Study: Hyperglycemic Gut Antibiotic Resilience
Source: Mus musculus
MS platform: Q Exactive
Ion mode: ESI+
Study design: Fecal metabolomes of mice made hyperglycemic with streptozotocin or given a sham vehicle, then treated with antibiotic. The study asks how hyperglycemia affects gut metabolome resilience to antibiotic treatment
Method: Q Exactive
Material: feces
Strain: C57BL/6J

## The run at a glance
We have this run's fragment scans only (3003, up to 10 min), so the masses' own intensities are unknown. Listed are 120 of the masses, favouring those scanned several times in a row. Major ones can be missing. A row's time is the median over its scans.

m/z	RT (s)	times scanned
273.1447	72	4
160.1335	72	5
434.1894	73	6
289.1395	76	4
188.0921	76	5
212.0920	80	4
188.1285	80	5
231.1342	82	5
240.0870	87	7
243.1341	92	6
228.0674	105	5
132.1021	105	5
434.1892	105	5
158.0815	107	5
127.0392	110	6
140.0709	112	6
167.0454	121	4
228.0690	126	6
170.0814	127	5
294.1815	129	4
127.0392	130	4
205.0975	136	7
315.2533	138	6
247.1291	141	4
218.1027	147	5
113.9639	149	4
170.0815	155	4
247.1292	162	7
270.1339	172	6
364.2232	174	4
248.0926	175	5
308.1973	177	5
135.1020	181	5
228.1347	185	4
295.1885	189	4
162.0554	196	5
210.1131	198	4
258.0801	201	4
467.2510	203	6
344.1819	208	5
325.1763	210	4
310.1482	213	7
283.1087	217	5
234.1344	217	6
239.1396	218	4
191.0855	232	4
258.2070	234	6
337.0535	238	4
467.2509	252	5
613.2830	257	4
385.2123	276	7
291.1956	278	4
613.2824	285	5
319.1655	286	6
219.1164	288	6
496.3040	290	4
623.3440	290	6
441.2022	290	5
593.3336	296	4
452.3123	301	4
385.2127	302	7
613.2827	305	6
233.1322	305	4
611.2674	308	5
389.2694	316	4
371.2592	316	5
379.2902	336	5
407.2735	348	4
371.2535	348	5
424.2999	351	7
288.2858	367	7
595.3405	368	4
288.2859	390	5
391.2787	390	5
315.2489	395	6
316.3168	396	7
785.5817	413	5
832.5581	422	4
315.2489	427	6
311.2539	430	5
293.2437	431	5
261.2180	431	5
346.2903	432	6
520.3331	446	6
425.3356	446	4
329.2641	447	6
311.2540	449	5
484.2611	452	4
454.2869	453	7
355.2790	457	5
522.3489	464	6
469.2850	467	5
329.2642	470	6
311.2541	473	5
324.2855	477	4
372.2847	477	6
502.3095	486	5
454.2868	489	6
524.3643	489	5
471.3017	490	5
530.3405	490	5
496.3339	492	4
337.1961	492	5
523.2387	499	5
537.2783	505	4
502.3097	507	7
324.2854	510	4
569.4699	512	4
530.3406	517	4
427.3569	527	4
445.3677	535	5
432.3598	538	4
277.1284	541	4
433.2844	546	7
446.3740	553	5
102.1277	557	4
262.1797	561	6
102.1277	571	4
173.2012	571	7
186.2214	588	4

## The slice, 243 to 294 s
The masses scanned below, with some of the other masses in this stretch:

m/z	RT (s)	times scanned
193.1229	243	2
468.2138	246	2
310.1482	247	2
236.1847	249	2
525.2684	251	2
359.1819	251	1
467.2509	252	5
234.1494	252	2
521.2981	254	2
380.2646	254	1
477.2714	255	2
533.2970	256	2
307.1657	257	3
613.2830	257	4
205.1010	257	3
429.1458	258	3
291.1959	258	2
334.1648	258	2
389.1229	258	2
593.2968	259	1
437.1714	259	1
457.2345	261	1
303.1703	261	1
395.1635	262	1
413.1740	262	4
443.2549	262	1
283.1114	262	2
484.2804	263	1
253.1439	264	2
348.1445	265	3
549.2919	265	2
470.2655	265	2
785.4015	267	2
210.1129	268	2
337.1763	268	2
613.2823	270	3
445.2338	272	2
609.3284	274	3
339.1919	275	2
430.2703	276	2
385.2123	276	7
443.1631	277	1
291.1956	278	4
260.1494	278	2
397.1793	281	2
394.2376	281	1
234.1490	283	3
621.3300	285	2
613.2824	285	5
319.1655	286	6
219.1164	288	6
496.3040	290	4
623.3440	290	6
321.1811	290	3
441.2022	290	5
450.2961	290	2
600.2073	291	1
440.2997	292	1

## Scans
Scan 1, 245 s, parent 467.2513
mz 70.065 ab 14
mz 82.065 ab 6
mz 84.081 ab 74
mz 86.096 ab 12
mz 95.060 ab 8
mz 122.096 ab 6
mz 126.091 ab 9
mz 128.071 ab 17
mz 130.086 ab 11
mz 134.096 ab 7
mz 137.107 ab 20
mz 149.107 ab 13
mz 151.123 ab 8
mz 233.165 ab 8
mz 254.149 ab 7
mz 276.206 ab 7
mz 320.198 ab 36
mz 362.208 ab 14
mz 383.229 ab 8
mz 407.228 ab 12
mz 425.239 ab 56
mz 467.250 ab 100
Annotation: Best ion formula, uncertain: C22H35N4O7+. A better scan would help confirm this. Confidence 0.84.
Peak formulas, by exact mass:
70.065 C4H8N+
82.065 C5H8N+
84.081 C5H10N+
86.096 C5H12N+
95.060 C5H7N2+
122.096 C8H12N+
126.091 C7H12NO+
128.071 C6H10NO2+
130.086 C6H12NO2+
134.096 C9H12N+
137.107 C8H13N2+
149.107 C9H13N2+
151.123 C9H15N2+
233.165 C14H21N2O+
254.149 C12H20N3O3+
276.206 C16H26N3O+
320.198 C17H26N3O3+
362.208 C19H28N3O4+
383.229 C18H31N4O5+ (C4H4O2 lost)
407.228 C20H31N4O5+ (C2H4O2 lost)
425.239 C20H33N4O6+ (C2H2O lost)
467.250 precursor

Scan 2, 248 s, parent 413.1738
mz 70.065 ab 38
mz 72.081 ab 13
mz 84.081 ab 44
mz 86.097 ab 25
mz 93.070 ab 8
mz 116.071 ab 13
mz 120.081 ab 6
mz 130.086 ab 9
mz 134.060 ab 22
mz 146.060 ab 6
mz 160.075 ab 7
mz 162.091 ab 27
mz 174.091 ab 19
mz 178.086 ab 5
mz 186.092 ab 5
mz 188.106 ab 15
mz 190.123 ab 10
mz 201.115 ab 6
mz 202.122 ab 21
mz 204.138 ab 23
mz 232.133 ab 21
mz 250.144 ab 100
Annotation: Fragments with one fitting formula: 120.081 C8H10N+, 116.071 C5H10NO2+, 93.070 C7H9+, 86.097 C5H12N+, 84.081 C5H10N+, 72.081 C4H10N+, 70.065 C4H8N+. Formula candidates: C22H26ClN4O2+, score 0.22.

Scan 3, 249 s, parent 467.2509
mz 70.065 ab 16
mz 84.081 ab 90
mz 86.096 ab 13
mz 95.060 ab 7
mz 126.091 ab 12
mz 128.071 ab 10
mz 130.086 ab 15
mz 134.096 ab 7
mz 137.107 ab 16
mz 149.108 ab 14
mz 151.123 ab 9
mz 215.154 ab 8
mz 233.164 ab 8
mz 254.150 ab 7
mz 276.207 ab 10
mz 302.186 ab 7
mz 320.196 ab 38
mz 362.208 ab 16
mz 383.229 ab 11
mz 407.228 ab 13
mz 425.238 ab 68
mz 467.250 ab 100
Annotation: Best ion formula, uncertain: C22H35N4O7+. A better scan would help confirm this. Confidence 0.84.
Peak formulas, by exact mass:
70.065 C4H8N+
84.081 C5H10N+
86.096 C5H12N+
95.060 C5H7N2+
126.091 C7H12NO+
128.071 C6H10NO2+
130.086 C6H12NO2+
134.096 C9H12N+
137.107 C8H13N2+
149.108 C9H13N2+
151.123 C9H15N2+
215.154 C14H19N2+
233.164 C14H21N2O+
254.150 C12H20N3O3+
276.207 C16H26N3O+
302.186 C17H24N3O2+
320.196 C17H26N3O3+
362.208 C19H28N3O4+
383.229 C18H31N4O5+ (C4H4O2 lost)
407.228 C20H31N4O5+ (C2H4O2 lost)
425.238 C20H33N4O6+ (C2H2O lost)
467.250 precursor

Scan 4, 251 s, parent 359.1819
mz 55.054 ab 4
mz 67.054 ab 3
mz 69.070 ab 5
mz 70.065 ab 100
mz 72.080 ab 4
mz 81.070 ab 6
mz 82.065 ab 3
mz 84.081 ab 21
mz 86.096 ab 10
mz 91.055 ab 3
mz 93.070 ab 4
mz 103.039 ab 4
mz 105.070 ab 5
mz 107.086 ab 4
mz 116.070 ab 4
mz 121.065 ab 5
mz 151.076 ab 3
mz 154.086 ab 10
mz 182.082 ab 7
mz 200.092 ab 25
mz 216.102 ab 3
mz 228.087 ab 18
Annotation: Formula candidates: C16H27N2O7+, score 0.68. If right, neutral C16H26N2O7, [M+H]+. Assuming C16H27N2O7+: assigned product ions: 228.087 C10H14NO5+, 200.092 C9H14NO4+, 182.082 C9H12NO3+, 154.086 C8H12NO2+, 121.065 C8H9O+, 116.070 C5H10NO2+, 107.086 C8H11+, 105.070 C8H9+, 103.039 C4H7O3+, 93.070 C7H9+, 86.096 C5H12N+, 84.081 C5H10N+, 81.070 C6H9+, 70.065 C4H8N+, 69.070 C5H9+, 55.054 C4H7+.

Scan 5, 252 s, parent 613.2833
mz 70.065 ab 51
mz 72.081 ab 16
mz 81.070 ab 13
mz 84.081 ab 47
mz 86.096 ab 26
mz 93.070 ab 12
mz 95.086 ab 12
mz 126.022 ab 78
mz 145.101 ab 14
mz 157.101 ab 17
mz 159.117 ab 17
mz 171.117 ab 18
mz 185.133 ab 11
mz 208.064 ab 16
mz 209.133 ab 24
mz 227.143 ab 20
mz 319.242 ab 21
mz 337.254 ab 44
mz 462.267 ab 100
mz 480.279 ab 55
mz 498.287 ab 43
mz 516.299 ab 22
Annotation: The ion is C26H49N2O10S2+. Confidence 0.93. Likely class: Steroids and steroid derivatives.
Peak formulas, by exact mass:
70.065 C4H8N+
72.081 C4H10N+
81.070 C6H9+
84.081 C5H10N+
86.096 C5H12N+
93.070 C7H9+
95.086 C7H11+
126.022 C2H8NO3S+
145.101 C11H13+
157.101 C12H13+
159.117 C12H15+
171.117 C13H15+
185.133 C14H17+
208.064 C7H14NO4S+
227.143 C16H19O+
480.279 C22H42NO10+
516.299 C26H46NO7S+ (H3NO3S lost)

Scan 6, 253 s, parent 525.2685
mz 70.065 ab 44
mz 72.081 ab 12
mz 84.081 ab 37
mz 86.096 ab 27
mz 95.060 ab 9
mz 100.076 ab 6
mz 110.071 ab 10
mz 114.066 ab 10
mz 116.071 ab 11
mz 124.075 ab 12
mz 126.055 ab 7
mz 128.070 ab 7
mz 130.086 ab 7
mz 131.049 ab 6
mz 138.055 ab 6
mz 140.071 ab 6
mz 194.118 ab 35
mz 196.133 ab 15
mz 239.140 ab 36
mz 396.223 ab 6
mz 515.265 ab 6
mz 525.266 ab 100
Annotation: Mass differences fit C5H7NO3 to 396.223. Fragments with one fitting formula: 140.071 C7H10NO2+, 138.055 C7H8NO2+, 130.086 C6H12NO2+, 126.055 C6H8NO2+, 116.071 C5H10NO2+, 100.076 C5H10NO+, 95.060 C5H7N2+, 86.096 C5H12N+, 84.081 C5H10N+, 72.081 C4H10N+, 70.065 C4H8N+.

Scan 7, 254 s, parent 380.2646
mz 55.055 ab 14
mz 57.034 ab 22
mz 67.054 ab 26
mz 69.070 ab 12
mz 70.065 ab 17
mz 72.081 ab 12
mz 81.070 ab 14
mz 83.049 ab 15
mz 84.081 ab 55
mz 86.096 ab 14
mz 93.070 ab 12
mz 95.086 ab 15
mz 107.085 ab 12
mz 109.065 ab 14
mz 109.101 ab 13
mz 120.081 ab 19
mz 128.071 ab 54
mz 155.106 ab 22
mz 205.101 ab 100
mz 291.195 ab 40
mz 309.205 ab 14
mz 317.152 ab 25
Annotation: Best ion formula, uncertain: C18H38NO7+. A better scan would help confirm this. Confidence 0.89.
Peak formulas, by exact mass:
55.055 C4H7+
57.034 C3H5O+
67.054 C5H7+
69.070 C5H9+
81.070 C6H9+
83.049 C5H7O+
93.070 C7H9+
95.086 C7H11+
107.085 C8H11+
109.065 C7H9O+
109.101 C8H13+
155.106 C9H15O2+
291.195 C18H27O3+
309.205 C18H29O4+

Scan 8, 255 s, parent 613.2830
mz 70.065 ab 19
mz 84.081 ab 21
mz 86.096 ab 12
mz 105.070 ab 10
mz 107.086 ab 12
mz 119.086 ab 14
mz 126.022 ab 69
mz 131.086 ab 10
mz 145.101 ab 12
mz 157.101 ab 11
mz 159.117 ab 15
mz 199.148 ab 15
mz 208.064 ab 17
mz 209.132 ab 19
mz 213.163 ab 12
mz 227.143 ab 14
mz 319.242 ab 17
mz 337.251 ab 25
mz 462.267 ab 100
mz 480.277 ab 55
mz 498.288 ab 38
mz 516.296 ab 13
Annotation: The ion is C26H49N2O10S2+. Confidence 0.97. Likely class: Steroids and steroid derivatives.
Peak formulas, by exact mass:
70.065 C4H8N+
84.081 C5H10N+
86.096 C5H12N+
105.070 C8H9+
107.086 C8H11+
119.086 C9H11+
126.022 C2H8NO3S+
131.086 C10H11+
145.101 C11H13+
157.101 C12H13+
159.117 C12H15+
199.148 C15H19+
208.064 C7H14NO4S+
213.163 C16H21+
227.143 C16H19O+

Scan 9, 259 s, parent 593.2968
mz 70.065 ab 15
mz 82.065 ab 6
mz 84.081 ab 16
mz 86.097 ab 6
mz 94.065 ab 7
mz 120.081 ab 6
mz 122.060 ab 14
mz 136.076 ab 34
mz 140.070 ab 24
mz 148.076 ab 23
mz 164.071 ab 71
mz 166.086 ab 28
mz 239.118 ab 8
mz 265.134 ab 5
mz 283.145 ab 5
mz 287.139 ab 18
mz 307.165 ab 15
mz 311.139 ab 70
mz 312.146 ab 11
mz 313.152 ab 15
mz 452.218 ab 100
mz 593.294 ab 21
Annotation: Likely formula C32H40N4O7 ([M+H]+, ion C32H41N4O7+). Confidence 0.84.
Peak formulas, by exact mass:
70.065 C4H8N+
82.065 C5H8N+
84.081 C5H10N+
86.097 C5H12N+
94.065 C6H8N+
120.081 C8H10N+
122.060 C7H8NO+
136.076 C8H10NO+
140.070 C7H10NO2+
148.076 C9H10NO+
164.071 C9H10NO2+
166.086 C9H12NO2+
239.118 C15H15N2O+
265.134 C17H17N2O+
283.145 C17H19N2O2+
287.139 C16H19N2O3+
307.165 C16H23N2O4+
311.139 C18H19N2O3+
312.146 C18H20N2O3+•
313.152 C15H23NO6+•
452.218 C25H30N3O5+
593.294 precursor

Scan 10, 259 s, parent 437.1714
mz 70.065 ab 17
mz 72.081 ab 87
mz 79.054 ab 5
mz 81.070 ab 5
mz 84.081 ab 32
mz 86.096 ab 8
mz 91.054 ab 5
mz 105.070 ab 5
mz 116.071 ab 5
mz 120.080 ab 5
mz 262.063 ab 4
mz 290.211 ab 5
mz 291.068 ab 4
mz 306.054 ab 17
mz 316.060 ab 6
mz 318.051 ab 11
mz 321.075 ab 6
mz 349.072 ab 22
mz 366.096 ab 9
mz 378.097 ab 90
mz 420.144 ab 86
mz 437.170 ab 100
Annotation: Likely formula C24H24N2O6 ([M+H]+, ion C24H25N2O6+). Confidence 0.85.
Peak formulas, by exact mass:
70.065 C4H8N+
72.081 C4H10N+
79.054 C6H7+
81.070 C6H9+
84.081 C5H10N+
86.096 C5H12N+
91.054 C7H7+
105.070 C8H9+
116.071 C5H10NO2+
120.080 C8H10N+
318.051 C19H10O5+•
321.075 C19H13O5+
349.072 C20H13O6+ (C4H12N2 lost)
366.096 C20H16NO6+ (C4H9N lost)
378.097 C21H16NO6+ (C3H9N lost)
420.144 C24H22NO6+ (NH3 lost)
437.170 precursor

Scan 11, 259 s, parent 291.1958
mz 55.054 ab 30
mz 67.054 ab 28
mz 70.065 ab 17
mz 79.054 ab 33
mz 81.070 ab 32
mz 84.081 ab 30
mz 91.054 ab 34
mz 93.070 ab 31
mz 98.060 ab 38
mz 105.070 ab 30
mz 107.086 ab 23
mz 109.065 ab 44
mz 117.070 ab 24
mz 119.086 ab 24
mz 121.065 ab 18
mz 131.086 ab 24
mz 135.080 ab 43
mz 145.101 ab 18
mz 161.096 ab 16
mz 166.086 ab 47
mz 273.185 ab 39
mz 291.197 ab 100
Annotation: Mass differences fit H2O to 273.185. Fragments with one fitting formula: 145.101 C11H13+, 131.086 C10H11+, 121.065 C8H9O+, 119.086 C9H11+, 117.070 C9H9+, 109.065 C7H9O+, 107.086 C8H11+, 105.070 C8H9+, 98.060 C5H8NO+, 93.070 C7H9+, 91.054 C7H7+, 84.081 C5H10N+, 81.070 C6H9+, 79.054 C6H7+, 70.065 C4H8N+, 67.054 C5H7+, 55.054 C4H7+.

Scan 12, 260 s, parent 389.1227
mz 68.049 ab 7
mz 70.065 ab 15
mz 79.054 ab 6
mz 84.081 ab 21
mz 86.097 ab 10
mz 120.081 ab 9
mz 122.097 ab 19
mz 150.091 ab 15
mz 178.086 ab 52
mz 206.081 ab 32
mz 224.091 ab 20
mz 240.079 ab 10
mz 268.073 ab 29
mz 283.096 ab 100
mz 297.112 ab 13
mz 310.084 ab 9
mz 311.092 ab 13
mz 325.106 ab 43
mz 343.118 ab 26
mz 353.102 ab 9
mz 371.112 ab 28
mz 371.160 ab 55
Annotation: Mass differences fit H2O to 371.112, CH2O2 to 343.118, CH2O2 + H2O to 325.106. Fragments with one fitting formula: 150.091 C9H12NO+, 122.097 C8H12N+, 120.081 C8H10N+, 86.097 C5H12N+, 84.081 C5H10N+, 79.054 C6H7+, 70.065 C4H8N+, 68.049 C4H6N+.

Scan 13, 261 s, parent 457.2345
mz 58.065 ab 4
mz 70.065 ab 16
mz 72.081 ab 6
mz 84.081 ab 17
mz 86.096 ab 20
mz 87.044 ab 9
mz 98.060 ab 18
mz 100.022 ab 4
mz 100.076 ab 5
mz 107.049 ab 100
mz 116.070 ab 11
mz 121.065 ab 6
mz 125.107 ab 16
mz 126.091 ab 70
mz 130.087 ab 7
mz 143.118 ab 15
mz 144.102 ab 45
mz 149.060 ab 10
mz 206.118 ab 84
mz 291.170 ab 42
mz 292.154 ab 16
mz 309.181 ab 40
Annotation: Best ion formula, uncertain: C25H33N2O6+. Confidence 0.50.
Peak formulas, by exact mass:
70.065 C4H8N+
72.081 C4H10N+
84.081 C5H10N+
86.096 C5H12N+
87.044 C4H7O2+
98.060 C5H8NO+
100.076 C5H10NO+
107.049 C7H7O+
116.070 C5H10NO2+
121.065 C8H9O+
125.107 C7H13N2+
126.091 C7H12NO+
130.087 C6H12NO2+
143.118 C7H15N2O+
144.102 C7H14NO2+
149.060 C9H9O2+
206.118 C12H16NO2+
291.170 C16H23N2O3+
292.154 C16H22NO4+
309.181 C16H25N2O4+
Candidates for C25H32N2O6 [M+H]+, with the chance of each:
12% O=C(O)CCCN(CCCNC(=O)CCc1ccc(O)cc1)C(=O)CCc1ccc(O)cc1 (in silico)
88% not listed

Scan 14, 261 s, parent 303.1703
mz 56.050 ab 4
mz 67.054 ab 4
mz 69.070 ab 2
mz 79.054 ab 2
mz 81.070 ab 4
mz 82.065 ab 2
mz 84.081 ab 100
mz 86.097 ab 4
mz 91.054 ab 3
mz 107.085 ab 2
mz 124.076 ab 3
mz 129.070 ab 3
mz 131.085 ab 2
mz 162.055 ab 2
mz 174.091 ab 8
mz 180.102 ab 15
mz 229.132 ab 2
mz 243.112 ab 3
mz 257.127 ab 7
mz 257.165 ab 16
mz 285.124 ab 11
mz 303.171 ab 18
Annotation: The ion is C17H23N2O3+. A better scan would help confirm this. Confidence 0.95.
Peak formulas, by exact mass:
56.050 C3H6N+
84.081 C5H10N+
86.097 C5H12N+
174.091 C11H12NO+
180.102 C10H14NO2+
257.127 C15H17N2O2+ (C2H6O lost)
257.165 C16H21N2O+ (CH2O2 lost)
303.171 precursor

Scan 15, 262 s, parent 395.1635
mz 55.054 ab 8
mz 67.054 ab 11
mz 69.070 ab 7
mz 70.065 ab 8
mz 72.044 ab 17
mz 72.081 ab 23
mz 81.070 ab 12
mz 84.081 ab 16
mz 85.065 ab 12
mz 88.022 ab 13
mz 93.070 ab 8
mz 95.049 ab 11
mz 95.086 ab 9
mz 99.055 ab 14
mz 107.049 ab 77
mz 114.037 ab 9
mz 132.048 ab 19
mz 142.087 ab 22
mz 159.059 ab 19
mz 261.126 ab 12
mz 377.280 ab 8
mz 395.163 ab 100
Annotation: Best ion formula, uncertain: C19H27N2O5S+. Confidence 0.88.
Peak formulas, by exact mass:
55.054 C4H7+
67.054 C5H7+
69.070 C5H9+
70.065 C4H8N+
72.044 C3H6NO+
72.081 C4H10N+
81.070 C6H9+
84.081 C5H10N+
85.065 C5H9O+
88.022 C3H6NS+
93.070 C7H9+
95.049 C6H7O+
95.086 C7H11+
99.055 C4H7N2O+
107.049 C7H7O+
114.037 C5H8NS+
132.048 C5H10NOS+
142.087 C7H12NO2+
159.059 C6H11N2OS+
261.126 C11H21N2O3S+
395.163 precursor
Candidates for C19H28N2O6S [M+H-H2O]+, with the chance of each:
18% CC(C)(CO)C(O)C(=O)NCCC(=O)NCCSC(=O)Cc1ccc(O)cc1 (in silico)
82% not listed

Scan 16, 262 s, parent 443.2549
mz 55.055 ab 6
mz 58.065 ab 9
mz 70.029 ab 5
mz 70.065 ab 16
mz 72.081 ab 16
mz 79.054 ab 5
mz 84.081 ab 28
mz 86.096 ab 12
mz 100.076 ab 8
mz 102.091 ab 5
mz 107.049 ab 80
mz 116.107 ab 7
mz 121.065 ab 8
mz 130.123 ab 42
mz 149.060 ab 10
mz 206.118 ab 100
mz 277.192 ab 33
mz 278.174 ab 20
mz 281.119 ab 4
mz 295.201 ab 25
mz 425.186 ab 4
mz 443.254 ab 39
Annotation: Formula candidates: C25H35N2O5+, score 0.63. If right, neutral C25H34N2O5, [M+H]+. Assuming C25H35N2O5+: fragment formulas: 295.201 C16H27N2O3+, 278.174 C16H24NO3+, 277.192 C16H25N2O2+, 206.118 C12H16NO2+, 149.060 C9H9O2+, 130.123 C7H16NO+, 121.065 C8H9O+, 116.107 C6H14NO+, 107.049 C7H7O+, 102.091 C5H12NO+, 100.076 C5H10NO+, 86.096 C5H12N+, 84.081 C5H10N+, 79.054 C6H7+, 72.081 C4H10N+, 70.065 C4H8N+, 70.029 C3H4NO+, 58.065 C3H8N+, 55.055 C4H7+.

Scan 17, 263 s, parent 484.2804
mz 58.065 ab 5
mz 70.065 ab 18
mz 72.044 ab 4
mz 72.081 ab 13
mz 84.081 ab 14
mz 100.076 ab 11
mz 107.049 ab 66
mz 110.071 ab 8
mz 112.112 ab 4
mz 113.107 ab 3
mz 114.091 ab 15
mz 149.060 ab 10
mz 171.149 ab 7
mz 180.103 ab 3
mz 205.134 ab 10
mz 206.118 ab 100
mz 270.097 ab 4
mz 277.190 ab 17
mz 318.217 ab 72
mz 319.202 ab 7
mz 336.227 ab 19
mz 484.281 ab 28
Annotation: Tentatively CC(=O)NCCCCN(CCCNC(=O)CCc1ccc(O)cc1)C(=O)CCc1ccc(O)cc1 (C27H37N3O5, [M+H]+). Confidence 0.63.
Peak formulas, by exact mass:
58.065 C3H8N+
70.065 C4H8N+
72.081 C4H10N+
84.081 C5H10N+
100.076 C5H10NO+
107.049 C7H7O+
110.071 C5H8N3+
114.091 C6H12NO+
149.060 C9H9O2+
171.149 C9H19N2O+
205.134 C12H17N2O+
206.118 C12H16NO2+
277.190 C16H25N2O2+
318.217 C18H28N3O2+
319.202 C18H27N2O3+
336.227 C18H30N3O3+
484.281 precursor
Candidates for C27H37N3O5 [M+H]+, with the chance of each:
63% CC(=O)NCCCCN(CCCNC(=O)CCc1ccc(O)cc1)C(=O)CCc1ccc(O)cc1
37% not listed

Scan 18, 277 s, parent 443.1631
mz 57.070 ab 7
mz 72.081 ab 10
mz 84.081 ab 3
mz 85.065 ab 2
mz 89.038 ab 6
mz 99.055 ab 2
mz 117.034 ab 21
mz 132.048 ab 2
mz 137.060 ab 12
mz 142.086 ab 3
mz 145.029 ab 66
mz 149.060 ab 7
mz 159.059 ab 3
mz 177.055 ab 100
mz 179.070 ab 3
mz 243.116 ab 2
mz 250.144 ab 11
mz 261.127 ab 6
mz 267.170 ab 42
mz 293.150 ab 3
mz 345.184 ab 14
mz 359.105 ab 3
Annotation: Likely formula C16H31N2O8PS ([M+H]+, ion C16H32N2O8PS+). Confidence 0.85. Likely class: Carboxylic acids and derivatives. A better scan would help confirm this.
Peak formulas, by exact mass:
57.070 C4H9+
72.081 C4H10N+
89.038 C7H5+
117.034 C8H5O+
137.060 C8H9O2+
145.029 C9H5O2+
149.060 C9H9O2+
177.055 C10H9O3+
250.144 C14H20NO3+
261.127 C11H21N2O3S+
267.170 C14H23N2O3+
345.184 C16H29N2O4S+ (H3PO4 lost)

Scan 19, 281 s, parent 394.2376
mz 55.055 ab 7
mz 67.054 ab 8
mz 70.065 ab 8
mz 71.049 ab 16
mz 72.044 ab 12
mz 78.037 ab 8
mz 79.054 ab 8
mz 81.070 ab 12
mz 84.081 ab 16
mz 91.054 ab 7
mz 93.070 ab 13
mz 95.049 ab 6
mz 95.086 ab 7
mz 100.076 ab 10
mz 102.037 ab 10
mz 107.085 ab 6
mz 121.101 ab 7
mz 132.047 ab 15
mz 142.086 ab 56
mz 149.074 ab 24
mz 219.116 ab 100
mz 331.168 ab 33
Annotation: Fragments with one fitting formula: 142.086 C7H12NO2+, 121.101 C9H13+, 107.085 C8H11+, 100.076 C5H10NO+, 95.086 C7H11+, 95.049 C6H7O+, 93.070 C7H9+, 91.054 C7H7+, 84.081 C5H10N+, 81.070 C6H9+, 79.054 C6H7+, 72.044 C3H6NO+, 71.049 C4H7O+, 70.065 C4H8N+, 67.054 C5H7+, 55.055 C4H7+. Formula candidates: C25H32NO3+, score 0.46; C17H36N3O5S+, score 0.45.

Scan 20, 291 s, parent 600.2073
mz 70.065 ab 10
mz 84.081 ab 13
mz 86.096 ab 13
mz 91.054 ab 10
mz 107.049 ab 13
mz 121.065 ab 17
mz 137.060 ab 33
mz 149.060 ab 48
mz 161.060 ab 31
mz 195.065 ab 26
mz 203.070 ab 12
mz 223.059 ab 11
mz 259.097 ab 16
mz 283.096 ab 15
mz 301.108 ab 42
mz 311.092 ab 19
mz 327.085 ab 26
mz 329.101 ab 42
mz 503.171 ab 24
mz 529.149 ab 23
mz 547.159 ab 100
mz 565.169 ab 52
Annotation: Likely formula C30H30O12 ([M+NH4]+, ion C30H34NO12+). Confidence 0.91.
Peak formulas, by exact mass:
91.054 C7H7+
107.049 C7H7O+
121.065 C8H9O+
137.060 C8H9O2+
149.060 C9H9O2+
161.060 C10H9O2+
195.065 C10H11O4+
203.070 C12H11O3+
223.059 C11H11O5+
259.097 C15H15O4+
283.096 C17H15O4+
301.108 C17H17O5+
311.092 C18H15O5+
329.101 C18H17O6+
503.171 C29H27O8+
529.149 C30H25O9+
547.159 C30H27O10+ (2 H2O + NH3 lost)
565.169 C30H29O11+ (H2O + NH3 lost)

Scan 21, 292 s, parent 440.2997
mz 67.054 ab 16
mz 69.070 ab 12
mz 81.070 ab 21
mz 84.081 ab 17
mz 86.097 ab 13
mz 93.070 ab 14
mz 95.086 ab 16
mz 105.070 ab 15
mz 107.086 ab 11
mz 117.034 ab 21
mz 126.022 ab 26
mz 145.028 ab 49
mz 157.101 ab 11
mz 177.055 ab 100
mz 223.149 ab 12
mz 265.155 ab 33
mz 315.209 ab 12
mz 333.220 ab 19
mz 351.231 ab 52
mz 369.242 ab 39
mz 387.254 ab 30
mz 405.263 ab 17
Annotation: Likely formula C24H38O6 ([M+NH4]+, ion C24H42NO6+). A better scan would help confirm this. Confidence 0.87.
Peak formulas, by exact mass:
67.054 C5H7+
69.070 C5H9+
81.070 C6H9+
93.070 C7H9+
95.086 C7H11+
105.070 C8H9+
107.086 C8H11+
117.034 C8H5O+
145.028 C9H5O2+
157.101 C12H13+
177.055 C10H9O3+
223.149 C17H19+
351.231 C24H31O2+
369.242 C24H33O3+
387.254 C24H35O4+ (2 H2O + NH3 lost)
405.263 C24H37O5+ (H2O + NH3 lost)
Candidates for C24H38O6 [M+NH4]+, with the chance of each:
8% CC(CCC(=O)O)C1CCC2C3C(O)CC4CC(O)CCC4(C)C3C(=O)C(O)C12C
3% CC(CCC(=O)O)C1CCC2C3C(O)CC4CC(O)CCC4(C)C3CC(=O)OC12C
3% CC(CCC(=O)O)C1CCC2C3C(=O)C(O)C4CC(O)CCC4(C)C3CC(O)C12C
86% not listed

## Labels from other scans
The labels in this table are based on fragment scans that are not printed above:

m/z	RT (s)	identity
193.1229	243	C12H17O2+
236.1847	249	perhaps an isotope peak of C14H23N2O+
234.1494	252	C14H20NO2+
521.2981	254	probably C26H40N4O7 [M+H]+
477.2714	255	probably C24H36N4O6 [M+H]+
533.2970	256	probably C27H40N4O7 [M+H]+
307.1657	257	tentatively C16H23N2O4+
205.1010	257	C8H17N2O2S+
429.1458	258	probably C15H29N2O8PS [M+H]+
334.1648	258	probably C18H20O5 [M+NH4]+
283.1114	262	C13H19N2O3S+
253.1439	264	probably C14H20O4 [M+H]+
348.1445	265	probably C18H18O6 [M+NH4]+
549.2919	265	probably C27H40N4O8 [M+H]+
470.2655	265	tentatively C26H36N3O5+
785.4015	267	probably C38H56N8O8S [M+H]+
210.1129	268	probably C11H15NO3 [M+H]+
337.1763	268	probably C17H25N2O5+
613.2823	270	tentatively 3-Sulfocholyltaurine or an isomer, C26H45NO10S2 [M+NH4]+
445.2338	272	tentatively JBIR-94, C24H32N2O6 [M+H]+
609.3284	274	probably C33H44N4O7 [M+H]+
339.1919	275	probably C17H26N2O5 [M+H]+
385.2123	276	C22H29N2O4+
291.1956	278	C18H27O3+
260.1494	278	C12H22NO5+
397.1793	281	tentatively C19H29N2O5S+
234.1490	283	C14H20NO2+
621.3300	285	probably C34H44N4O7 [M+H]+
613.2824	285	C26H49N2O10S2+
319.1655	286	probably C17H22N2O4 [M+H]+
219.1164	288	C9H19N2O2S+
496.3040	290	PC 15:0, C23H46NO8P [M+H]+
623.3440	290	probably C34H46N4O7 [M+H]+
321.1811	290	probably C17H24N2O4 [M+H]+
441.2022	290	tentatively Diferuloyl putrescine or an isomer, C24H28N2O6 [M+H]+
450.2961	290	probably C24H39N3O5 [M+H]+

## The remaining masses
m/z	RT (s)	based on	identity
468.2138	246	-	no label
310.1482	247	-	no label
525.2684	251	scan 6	no label
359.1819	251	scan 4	no label
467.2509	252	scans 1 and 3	tentatively C22H35N4O7+
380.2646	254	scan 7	tentatively C18H38NO7+
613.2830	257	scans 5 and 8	C26H49N2O10S2+
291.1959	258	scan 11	no label
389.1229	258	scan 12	no label
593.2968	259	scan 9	probably C32H40N4O7 [M+H]+
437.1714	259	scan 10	probably C24H24N2O6 [M+H]+
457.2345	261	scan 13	tentatively C25H33N2O6+
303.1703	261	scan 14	probably C17H23N2O3+
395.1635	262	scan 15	tentatively C19H27N2O5S+
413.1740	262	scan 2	no label
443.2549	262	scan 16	no label
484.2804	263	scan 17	tentatively CC(=O)NCCCCN(CCCNC(=O)CCc1ccc(O)cc1)C(=O)CCc1ccc(O)cc1, C27H37N3O5 [M+H]+
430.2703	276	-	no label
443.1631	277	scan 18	probably C16H31N2O8PS [M+H]+
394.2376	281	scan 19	no label
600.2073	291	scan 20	probably C30H30O12 [M+NH4]+
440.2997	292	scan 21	probably C24H38O6 [M+NH4]+